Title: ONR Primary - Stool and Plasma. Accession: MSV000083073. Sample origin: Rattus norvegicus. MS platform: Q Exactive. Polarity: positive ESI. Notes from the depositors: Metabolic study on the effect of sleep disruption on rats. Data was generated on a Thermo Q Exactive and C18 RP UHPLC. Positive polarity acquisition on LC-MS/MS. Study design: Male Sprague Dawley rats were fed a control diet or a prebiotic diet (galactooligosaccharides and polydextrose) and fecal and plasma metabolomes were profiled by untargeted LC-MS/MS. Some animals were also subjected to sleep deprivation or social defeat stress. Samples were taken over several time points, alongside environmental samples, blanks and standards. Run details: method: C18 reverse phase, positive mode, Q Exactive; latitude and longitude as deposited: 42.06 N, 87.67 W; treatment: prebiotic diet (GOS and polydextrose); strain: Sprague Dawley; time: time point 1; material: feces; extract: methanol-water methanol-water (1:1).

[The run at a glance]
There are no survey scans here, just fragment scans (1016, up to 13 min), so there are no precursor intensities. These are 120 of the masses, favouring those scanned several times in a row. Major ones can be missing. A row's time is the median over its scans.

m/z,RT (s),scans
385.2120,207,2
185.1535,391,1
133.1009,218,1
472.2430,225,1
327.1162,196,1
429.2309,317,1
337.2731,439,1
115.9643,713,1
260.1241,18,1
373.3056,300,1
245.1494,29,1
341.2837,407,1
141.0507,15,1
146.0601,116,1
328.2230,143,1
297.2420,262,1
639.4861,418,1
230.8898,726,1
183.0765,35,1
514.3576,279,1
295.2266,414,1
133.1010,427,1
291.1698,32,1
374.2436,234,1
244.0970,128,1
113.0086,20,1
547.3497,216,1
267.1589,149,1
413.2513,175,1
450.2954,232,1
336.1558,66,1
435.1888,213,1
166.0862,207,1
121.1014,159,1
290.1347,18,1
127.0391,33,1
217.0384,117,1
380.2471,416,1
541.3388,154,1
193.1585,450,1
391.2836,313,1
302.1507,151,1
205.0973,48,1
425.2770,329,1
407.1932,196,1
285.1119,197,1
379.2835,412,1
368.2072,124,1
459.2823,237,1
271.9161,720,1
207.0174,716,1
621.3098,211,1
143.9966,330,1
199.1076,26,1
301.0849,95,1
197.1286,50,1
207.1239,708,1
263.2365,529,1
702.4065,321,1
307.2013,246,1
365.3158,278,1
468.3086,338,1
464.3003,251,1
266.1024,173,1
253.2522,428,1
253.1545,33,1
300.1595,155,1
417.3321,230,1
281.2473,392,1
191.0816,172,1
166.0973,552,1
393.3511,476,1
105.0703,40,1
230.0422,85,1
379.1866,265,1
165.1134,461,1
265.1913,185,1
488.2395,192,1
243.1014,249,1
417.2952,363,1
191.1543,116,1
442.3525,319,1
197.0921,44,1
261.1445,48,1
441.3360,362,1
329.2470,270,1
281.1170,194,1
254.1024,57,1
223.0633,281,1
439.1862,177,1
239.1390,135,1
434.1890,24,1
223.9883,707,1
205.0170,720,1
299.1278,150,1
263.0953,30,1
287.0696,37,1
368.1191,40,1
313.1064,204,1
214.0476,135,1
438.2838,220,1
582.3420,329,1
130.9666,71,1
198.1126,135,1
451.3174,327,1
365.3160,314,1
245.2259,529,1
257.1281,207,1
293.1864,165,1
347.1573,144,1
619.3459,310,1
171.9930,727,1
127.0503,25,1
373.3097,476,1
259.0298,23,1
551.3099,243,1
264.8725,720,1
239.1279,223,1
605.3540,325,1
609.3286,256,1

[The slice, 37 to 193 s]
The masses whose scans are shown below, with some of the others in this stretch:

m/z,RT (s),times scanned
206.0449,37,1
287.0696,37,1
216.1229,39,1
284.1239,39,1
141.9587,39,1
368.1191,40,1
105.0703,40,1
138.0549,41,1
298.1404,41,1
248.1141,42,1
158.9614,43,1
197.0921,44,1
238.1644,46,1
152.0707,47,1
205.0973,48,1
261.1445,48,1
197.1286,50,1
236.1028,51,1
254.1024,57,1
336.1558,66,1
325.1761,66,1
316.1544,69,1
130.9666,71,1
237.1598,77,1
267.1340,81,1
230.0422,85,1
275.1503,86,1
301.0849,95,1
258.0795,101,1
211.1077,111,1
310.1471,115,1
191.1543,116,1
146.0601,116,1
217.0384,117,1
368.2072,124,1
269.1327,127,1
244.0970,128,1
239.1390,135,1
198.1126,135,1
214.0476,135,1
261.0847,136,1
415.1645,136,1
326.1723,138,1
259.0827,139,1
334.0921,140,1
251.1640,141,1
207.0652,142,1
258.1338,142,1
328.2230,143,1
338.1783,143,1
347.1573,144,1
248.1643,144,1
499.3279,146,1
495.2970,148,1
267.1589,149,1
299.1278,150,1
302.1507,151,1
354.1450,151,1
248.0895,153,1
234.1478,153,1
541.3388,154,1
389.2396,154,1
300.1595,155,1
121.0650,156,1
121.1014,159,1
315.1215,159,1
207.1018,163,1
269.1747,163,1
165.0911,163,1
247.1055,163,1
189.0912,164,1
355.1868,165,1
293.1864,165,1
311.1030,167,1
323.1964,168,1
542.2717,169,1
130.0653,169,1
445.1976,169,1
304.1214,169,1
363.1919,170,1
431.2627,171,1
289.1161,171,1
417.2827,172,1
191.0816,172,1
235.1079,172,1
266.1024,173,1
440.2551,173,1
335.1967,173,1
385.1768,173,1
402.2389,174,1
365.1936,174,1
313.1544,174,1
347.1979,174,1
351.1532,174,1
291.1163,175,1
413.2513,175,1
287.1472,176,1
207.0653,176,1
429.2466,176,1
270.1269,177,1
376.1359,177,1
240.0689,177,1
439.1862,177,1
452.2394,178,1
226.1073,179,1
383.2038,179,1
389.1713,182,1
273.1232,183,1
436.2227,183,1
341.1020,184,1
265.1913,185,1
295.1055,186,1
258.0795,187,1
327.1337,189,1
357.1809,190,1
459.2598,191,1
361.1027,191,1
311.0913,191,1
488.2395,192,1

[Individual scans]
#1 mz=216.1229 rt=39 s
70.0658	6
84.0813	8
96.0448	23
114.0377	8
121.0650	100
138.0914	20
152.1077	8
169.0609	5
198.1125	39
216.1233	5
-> Ion C10H18NO4+, likely [M+H]+ of C10H17NO4; structure open. Confidence 0.83.

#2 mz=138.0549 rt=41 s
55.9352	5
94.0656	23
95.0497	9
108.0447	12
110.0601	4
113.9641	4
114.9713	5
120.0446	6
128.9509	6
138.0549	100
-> Fragments: 108.0447 C6H6NO+, 94.0656 C6H8N+. Composition C7H8NO2+; not identified further. Confidence 1.00.

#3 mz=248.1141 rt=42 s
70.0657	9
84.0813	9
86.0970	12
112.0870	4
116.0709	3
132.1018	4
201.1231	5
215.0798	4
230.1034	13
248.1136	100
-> Formula only (level 4): C11H13N5O2, [M+H]+.

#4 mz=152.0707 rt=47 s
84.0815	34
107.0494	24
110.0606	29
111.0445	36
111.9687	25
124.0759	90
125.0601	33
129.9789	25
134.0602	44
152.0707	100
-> Peaks explained: 134.0602 C8H8NO+, 125.0601 C7H9O2+, 124.0759 C7H10NO+, 111.0445 C6H7O2+, 110.0606 C6H8NO+, 107.0494 C7H7O+. Composition C8H10NO2+; not identified further. Confidence 0.99.

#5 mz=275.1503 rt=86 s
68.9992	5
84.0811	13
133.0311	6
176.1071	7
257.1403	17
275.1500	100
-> Formula C14H18N4O2 ([M+H]+), rings plus double bonds: 8. No structure assigned.

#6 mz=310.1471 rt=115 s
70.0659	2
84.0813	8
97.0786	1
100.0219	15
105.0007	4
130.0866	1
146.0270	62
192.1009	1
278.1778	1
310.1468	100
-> Level 4: C16H23NO3S | [M+H]+.

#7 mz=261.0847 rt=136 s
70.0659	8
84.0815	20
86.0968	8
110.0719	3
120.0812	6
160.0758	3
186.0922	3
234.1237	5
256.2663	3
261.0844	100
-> Composition C11H14N2NaO4+; not identified further. This ion alone may not settle the call. Confidence 0.93.

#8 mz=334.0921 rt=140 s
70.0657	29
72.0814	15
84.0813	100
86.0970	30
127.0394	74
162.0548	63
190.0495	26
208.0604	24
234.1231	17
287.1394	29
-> C16H16NO7+ fits the precursor's mass; [M+H]+ of C16H15NO7. Structure not assigned.

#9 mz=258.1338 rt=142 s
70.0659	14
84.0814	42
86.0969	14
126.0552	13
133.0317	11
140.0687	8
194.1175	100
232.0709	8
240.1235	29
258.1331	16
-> Composition C12H20NO5+; not identified further. This ion alone may not settle the call. Confidence 0.93.

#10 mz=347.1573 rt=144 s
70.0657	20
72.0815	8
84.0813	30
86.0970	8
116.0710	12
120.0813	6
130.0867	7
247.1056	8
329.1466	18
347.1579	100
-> Composition C16H24N2NaO5+; not identified further. This ion alone may not settle the call. Confidence 0.92.

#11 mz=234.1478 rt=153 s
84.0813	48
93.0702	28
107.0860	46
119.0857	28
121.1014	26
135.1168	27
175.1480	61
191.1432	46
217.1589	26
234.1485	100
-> Assigned product ions: 175.1480 C13H19+, 84.0813 C5H10N+. Composition C14H20NO2+; not identified further. Confidence 0.98.

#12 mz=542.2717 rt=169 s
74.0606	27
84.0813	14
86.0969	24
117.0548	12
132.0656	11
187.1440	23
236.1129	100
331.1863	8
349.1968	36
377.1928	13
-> Ion C25H40N3O10+, likely [M+H]+ of C25H39N3O10; structure open. Confidence 0.89. Class: Carboxylic acids and derivatives.
Structure candidates for C25H39N3O10 [M+H]+, most likely first: 0.07 CC(C)CC(NC(=O)C(NCC(=O)C(O)C(O)C(O)CO)C(C)O)C(=O)NC(Cc1ccccc1)C(=O)O (in silico); 0.05 CCC(C)C(NC(=O)C(NCC(=O)C(O)C(O)C(O)CO)C(C)O)C(=O)NC(Cc1ccccc1)C(=O)O (in silico); 0.88 none of these

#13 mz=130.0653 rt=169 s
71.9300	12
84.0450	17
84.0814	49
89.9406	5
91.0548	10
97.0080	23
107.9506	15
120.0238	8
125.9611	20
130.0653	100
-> Best ion formula, uncertain: C9H8N+. This scan alone may not settle the call. Much of the strong signal is not assigned to this ion.

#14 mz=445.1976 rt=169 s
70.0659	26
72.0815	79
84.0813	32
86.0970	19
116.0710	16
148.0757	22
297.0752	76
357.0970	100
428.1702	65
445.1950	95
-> By mass alone: 116.0710 C5H10NO2+, 86.0970 C5H12N+, 84.0813 C5H10N+, 72.0815 C4H10N+. Tentative formulas, best first: C23H29N2O7+ 0.50.

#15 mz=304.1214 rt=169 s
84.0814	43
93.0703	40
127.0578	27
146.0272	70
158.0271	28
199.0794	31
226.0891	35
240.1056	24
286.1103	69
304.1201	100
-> Precursor loses CH2O2 + H2O to 240.1056. Ion C13H22NO5S+, likely [M+H]+ of C13H21NO5S; structure open. Confidence 0.81. Class: Carboxylic acids and derivatives.

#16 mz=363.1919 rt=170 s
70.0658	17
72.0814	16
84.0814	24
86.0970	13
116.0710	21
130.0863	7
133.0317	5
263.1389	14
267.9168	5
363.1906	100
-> By mass alone: 116.0710 C5H10NO2+, 86.0970 C5H12N+, 84.0814 C5H10N+, 72.0814 C4H10N+, 70.0658 C4H8N+. Tentative formulas, best first: C19H27N2O5+ 0.32.

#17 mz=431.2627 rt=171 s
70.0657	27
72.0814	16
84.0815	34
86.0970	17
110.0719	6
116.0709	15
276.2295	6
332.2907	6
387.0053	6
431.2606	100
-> By mass alone: 116.0709 C5H10NO2+, 86.0970 C5H12N+, 84.0815 C5H10N+, 72.0814 C4H10N+, 70.0657 C4H8N+.

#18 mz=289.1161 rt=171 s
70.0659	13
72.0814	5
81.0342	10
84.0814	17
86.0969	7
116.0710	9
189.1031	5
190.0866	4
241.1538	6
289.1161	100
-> By mass alone: 116.0710 C5H10NO2+, 86.0969 C5H12N+, 84.0814 C5H10N+, 81.0342 C5H5O+, 72.0814 C4H10N+.

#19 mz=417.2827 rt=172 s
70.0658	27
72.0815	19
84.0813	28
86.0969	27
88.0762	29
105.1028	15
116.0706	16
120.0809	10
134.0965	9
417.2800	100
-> By mass alone: 88.0762 C4H10NO+, 86.0969 C5H12N+, 84.0813 C5H10N+, 72.0815 C4H10N+, 70.0658 C4H8N+.

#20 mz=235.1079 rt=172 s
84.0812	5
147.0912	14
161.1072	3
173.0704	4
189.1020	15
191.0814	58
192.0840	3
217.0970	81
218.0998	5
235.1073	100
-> Precursor loses H2O to 217.0970, CH2O2 to 189.1020. [M+H]+ of C12H14N2O3; best candidate, uncertain: 4-(2-hydroxyethyl)-6,7-dimethyl-1H-quinoxaline-2,3-dione, Cc1cc2[nH]c(=O)c(=O)n(CCO)c2cc1C. Confidence 0.56.
Structure candidates for C12H14N2O3 [M+H]+, most likely first: 0.56 4-(2-hydroxyethyl)-6,7-dimethyl-1H-quinoxaline-2,3-dione, Cc1cc2[nH]c(=O)c(=O)n(CCO)c2cc1C; 0.44 none of these

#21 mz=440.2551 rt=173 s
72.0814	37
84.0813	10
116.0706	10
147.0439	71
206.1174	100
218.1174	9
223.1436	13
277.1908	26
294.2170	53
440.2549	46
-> Assigned product ions: 206.1174 C12H16NO2+, 147.0439 C9H7O2+. Ion C25H34N3O4+, likely [M+H]+ of C25H33N3O4; structure open. Confidence 0.98. Class: Cinnamic acids and derivatives.
Structure candidates for C25H33N3O4 [M+H]+, most likely first: 0.10 O=C(C=Cc1ccc(O)cc1)NCCCCNCCCNC(=O)CCc1ccc(O)cc1 (in silico); 0.08 NCCCCN(CCCNC(=O)CCc1ccc(O)cc1)C(=O)C=Cc1ccc(O)cc1 (in silico); 0.82 none of these

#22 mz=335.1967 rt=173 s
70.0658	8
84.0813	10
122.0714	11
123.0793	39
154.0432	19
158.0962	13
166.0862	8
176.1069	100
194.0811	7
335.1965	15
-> By mass alone: 158.0962 C11H12N+, 122.0714 C6H8N3+, 84.0813 C5H10N+, 70.0658 C4H8N+.

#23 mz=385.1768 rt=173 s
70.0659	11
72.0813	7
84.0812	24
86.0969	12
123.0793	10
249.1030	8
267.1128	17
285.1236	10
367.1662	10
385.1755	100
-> Precursor loses H2O to 367.1662. By mass alone: 86.0969 C5H12N+, 84.0812 C5H10N+, 72.0813 C4H10N+, 70.0659 C4H8N+.

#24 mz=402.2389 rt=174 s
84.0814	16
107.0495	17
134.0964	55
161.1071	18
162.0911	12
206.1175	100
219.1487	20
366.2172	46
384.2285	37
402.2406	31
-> Peaks explained: 206.1175 C12H16NO2+, 134.0964 C9H12N+. Best formula C22H31N3O4 as [M+H]+; not identified further.

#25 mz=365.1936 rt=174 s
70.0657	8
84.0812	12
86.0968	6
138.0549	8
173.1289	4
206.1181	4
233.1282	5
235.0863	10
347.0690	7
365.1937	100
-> By mass alone: 173.1289 C8H17N2O2+, 138.0549 C7H8NO2+, 86.0968 C5H12N+, 84.0812 C5H10N+, 70.0657 C4H8N+.

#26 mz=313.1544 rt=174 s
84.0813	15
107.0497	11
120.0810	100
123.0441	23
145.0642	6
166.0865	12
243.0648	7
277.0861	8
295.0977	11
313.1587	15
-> Likely Phe-Phe, NC(Cc1ccccc1)C(=O)NC(Cc1ccccc1)C(=O)O or a close isomer (C18H20N2O3, [M+H]+). Confidence 0.85. Class: Carboxylic acids and derivatives.

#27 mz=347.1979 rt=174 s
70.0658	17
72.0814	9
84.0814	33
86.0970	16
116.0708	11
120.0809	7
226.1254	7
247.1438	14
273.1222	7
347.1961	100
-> By mass alone: 116.0708 C5H10NO2+, 86.0970 C5H12N+, 84.0814 C5H10N+, 72.0814 C4H10N+, 70.0658 C4H8N+.

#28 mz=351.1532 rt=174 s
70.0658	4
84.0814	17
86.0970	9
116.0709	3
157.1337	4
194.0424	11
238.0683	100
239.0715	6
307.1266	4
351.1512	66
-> By mass alone: 86.0970 C5H12N+, 84.0814 C5H10N+. Tentative formulas, best first: C15H24N2NaO6+ 0.10.

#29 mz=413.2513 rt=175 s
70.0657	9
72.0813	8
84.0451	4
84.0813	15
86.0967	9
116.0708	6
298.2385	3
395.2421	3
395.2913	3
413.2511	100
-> Precursor loses H2O to 395.2421. By mass alone: 116.0708 C5H10NO2+, 86.0967 C5H12N+, 84.0813 C5H10N+, 72.0813 C4H10N+, 70.0657 C4H8N+.

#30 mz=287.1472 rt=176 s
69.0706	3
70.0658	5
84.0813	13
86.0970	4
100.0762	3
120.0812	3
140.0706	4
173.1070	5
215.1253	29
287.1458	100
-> By mass alone: 173.1070 C11H13N2+, 140.0706 C7H10NO2+, 86.0970 C5H12N+, 84.0813 C5H10N+, 70.0658 C4H8N+.

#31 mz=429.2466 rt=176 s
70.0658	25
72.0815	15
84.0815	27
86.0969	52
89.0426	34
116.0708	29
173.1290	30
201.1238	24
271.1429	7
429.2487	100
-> By mass alone: 173.1290 C8H17N2O2+, 116.0708 C5H10NO2+, 86.0969 C5H12N+, 84.0815 C5H10N+, 70.0658 C4H8N+.

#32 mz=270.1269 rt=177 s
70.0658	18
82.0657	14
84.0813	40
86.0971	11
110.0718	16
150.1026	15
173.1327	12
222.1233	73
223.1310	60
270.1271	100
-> Precursor loses CH4S to 222.1233. By mass alone: 150.1026 C8H12N3+, 110.0718 C5H8N3+, 84.0813 C5H10N+, 82.0657 C5H8N+, 70.0658 C4H8N+.

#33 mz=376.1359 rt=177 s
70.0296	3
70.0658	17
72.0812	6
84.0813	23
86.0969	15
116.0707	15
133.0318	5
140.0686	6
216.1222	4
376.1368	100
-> Best ion formula, uncertain: C17H23NNaO7+. This ion alone may not settle the call. Confidence 0.70.

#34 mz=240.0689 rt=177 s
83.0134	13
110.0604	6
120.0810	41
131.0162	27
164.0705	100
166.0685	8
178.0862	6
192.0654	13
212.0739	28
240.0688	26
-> Precursor loses CO to 212.0739, CH4S to 192.0654. Assigned ions: 212.0739 C10H14NO2S+, 164.0705 C9H10NO2+, 120.0810 C8H10N+. Best ion formula, uncertain: C11H14NO3S+. Confidence 0.58.
Structure candidates for C11H13NO3S [M+H]+, most likely first: 0.10 CSCCC1C(=O)OCc2ccc(C=O)n21; 0.90 none of these

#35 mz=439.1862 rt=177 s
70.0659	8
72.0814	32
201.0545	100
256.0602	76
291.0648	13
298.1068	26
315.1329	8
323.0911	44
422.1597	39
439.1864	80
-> Precursor loses NH3 to 422.1597. Ion C24H27N2O6+, likely [M+H]+ of C24H26N2O6; structure open. Confidence 0.87.

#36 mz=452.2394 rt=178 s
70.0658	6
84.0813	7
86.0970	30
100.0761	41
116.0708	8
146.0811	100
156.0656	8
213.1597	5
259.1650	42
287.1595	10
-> Ion C22H34N3O7+, likely [M+H]+ of C22H33N3O7; structure open. Confidence 0.90. Class: Carboxylic acids and derivatives.

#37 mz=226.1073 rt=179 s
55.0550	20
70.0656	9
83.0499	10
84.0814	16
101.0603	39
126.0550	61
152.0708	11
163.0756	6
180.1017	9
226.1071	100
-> Precursor loses CH2O2 to 180.1017. Fragment formulas: 152.0708 C8H10NO2+, 126.0550 C6H8NO2+, 101.0603 C5H9O2+, 84.0814 C5H10N+, 83.0499 C5H7O+, 55.0550 C4H7+. Ion C11H16NO4+, likely [M+H]+ of C11H15NO4; structure open. Confidence 0.71.

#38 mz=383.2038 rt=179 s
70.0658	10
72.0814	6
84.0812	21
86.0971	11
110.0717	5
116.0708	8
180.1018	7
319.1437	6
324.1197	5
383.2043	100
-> By mass alone: 116.0708 C5H10NO2+, 86.0971 C5H12N+, 84.0812 C5H10N+, 72.0814 C4H10N+, 70.0658 C4H8N+. Tentative formulas, best first: C16H27N6O5+ 0.12.

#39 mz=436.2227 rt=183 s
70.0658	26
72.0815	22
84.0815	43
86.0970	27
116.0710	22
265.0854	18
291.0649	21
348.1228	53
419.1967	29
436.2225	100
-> Assigned ions: 419.1967 C25H27N2O4+, 348.1228 C21H18NO4+, 84.0815 C5H10N+. Ion C25H30N3O4+, likely [M+H]+ of C25H29N3O4; structure open. Confidence 0.93.
Structure candidates for C25H29N3O4 [M+H]+, most likely first: 0.22 Cadabicine, O=C1C=Cc2ccc(O)c(c2)Oc2ccc(cc2)C=CC(=O)NCCCNCCCCN1; 0.06 O=C1C=Cc2ccc(cc2)Oc2cc(ccc2O)C=CC(=O)NCCCNCCCCN1 (in silico); 0.72 none of these

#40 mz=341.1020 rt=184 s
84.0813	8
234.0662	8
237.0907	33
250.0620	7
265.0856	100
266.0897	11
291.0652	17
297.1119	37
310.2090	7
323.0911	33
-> Ion C19H17O6+, likely [M+H]+ of C19H16O6; structure open. Confidence 0.96.

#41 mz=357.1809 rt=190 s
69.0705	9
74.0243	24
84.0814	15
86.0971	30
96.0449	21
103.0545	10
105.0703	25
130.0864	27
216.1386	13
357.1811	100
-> Assigned ions: 130.0864 C6H12NO2+, 105.0703 C8H9+, 86.0971 C5H12N+. Level 4: C20H24N2O4 | [M+H]+.

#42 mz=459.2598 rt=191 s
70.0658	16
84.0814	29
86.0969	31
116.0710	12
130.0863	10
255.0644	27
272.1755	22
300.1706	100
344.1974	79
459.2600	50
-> Composition C24H35N4O5+; not identified further. This ion alone may not settle the call. Confidence 0.96.

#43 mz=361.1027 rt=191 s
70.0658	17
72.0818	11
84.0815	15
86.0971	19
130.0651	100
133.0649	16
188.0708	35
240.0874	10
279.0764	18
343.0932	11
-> Peaks explained: 279.0764 C16H11N2O3+, 188.0708 C11H10NO2+, 130.0651 C9H8N+. Best formula C17H16N2O7 as [M+H]+; not identified further.

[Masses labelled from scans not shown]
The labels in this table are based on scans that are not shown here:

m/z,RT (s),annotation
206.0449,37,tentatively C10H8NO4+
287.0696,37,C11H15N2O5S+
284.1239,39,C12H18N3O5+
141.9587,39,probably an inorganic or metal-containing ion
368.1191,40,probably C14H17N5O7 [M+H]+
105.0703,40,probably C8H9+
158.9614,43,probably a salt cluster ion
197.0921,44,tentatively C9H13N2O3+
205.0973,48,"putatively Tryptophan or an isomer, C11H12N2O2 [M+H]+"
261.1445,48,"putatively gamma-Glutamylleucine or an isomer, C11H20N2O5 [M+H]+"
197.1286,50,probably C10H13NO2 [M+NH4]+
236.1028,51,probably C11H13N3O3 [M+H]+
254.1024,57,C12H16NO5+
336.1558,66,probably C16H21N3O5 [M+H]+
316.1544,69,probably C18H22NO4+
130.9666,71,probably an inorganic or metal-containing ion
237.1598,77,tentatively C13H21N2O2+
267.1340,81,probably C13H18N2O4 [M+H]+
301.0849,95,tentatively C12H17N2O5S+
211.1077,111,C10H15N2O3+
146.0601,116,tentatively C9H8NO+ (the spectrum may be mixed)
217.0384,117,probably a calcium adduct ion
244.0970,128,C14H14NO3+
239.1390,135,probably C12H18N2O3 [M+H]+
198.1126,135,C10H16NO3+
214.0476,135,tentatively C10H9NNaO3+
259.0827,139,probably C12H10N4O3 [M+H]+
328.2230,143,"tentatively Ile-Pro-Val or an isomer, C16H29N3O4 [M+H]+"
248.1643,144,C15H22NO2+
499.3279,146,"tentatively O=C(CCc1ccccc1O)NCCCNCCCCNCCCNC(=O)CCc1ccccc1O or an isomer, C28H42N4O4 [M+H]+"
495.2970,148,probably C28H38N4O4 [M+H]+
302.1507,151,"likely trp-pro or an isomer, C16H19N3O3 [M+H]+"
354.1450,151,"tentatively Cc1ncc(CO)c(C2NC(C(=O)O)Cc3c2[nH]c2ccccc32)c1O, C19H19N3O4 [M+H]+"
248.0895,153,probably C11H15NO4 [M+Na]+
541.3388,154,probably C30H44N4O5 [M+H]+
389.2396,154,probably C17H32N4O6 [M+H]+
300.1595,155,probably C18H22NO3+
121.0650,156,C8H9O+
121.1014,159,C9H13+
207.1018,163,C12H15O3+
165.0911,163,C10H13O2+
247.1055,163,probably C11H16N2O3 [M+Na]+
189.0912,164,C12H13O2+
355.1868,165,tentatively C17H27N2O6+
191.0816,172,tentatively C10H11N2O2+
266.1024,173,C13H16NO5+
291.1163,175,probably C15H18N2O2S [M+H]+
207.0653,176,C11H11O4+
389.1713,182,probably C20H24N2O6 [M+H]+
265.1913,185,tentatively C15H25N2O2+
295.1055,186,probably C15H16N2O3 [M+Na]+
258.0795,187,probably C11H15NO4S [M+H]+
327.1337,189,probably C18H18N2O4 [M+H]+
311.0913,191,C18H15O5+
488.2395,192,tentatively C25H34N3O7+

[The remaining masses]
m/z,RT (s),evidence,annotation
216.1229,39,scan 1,probably C10H17NO4 [M+H]+
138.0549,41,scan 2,C7H8NO2+
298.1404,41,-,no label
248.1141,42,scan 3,probably C11H13N5O2 [M+H]+
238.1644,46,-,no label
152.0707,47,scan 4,C8H10NO2+
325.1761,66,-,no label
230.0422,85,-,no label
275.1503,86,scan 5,probably C14H18N4O2 [M+H]+
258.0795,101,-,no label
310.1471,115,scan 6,probably C16H23NO3S [M+H]+
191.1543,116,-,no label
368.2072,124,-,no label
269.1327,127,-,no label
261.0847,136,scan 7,probably C11H14N2NaO4+
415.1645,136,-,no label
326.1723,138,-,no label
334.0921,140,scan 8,probably C16H15NO7 [M+H]+
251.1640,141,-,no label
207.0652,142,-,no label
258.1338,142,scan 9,probably C12H20NO5+
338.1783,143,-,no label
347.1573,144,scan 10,probably C16H24N2NaO5+
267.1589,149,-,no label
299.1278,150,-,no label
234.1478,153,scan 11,C14H20NO2+
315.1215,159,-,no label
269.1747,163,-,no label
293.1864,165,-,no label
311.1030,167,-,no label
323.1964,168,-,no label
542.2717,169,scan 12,probably C25H39N3O10 [M+H]+
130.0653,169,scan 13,tentatively C9H8N+ (the spectrum may be mixed)
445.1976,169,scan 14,no label
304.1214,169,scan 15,probably C13H21NO5S [M+H]+
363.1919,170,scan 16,no label
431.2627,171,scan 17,no label
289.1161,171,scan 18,no label
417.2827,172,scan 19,no label
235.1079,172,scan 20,"tentatively 4-(2-hydroxyethyl)-6,7-dimethyl-1H-quinoxaline-2,3-dione, C12H14N2O3 [M+H]+"
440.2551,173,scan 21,probably C25H33N3O4 [M+H]+
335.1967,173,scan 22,no label
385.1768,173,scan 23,no label
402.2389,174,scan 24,probably C22H31N3O4 [M+H]+
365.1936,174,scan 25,no label
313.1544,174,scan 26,"likely Phe-Phe or an isomer, C18H20N2O3 [M+H]+"
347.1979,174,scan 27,no label
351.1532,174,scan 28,no label
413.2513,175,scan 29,no label
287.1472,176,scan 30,no label
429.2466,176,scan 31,no label
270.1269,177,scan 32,no label
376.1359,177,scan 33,tentatively C17H23NNaO7+
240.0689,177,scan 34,tentatively C11H14NO3S+
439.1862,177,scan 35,probably C24H26N2O6 [M+H]+
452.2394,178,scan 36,probably C22H33N3O7 [M+H]+
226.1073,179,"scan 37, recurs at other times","probably C11H15NO4 [M+H]+ (perhaps background, or a peak's tail)"
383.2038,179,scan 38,no label
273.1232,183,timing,probably [M+H]+ of the molecule that gives 295.1055 (C15H16N2O3)
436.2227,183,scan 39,probably C25H29N3O4 [M+H]+
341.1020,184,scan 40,probably C19H16O6 [M+H]+
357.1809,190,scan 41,probably C20H24N2O4 [M+H]+
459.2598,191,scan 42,probably C24H35N4O5+
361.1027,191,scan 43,probably C17H16N2O7 [M+H]+

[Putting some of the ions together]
- At 186 s, 2 masses probably come from one molecule, C15H16N2O3: 295.1055 [M+Na]+ and 273.1232 [M+H]+.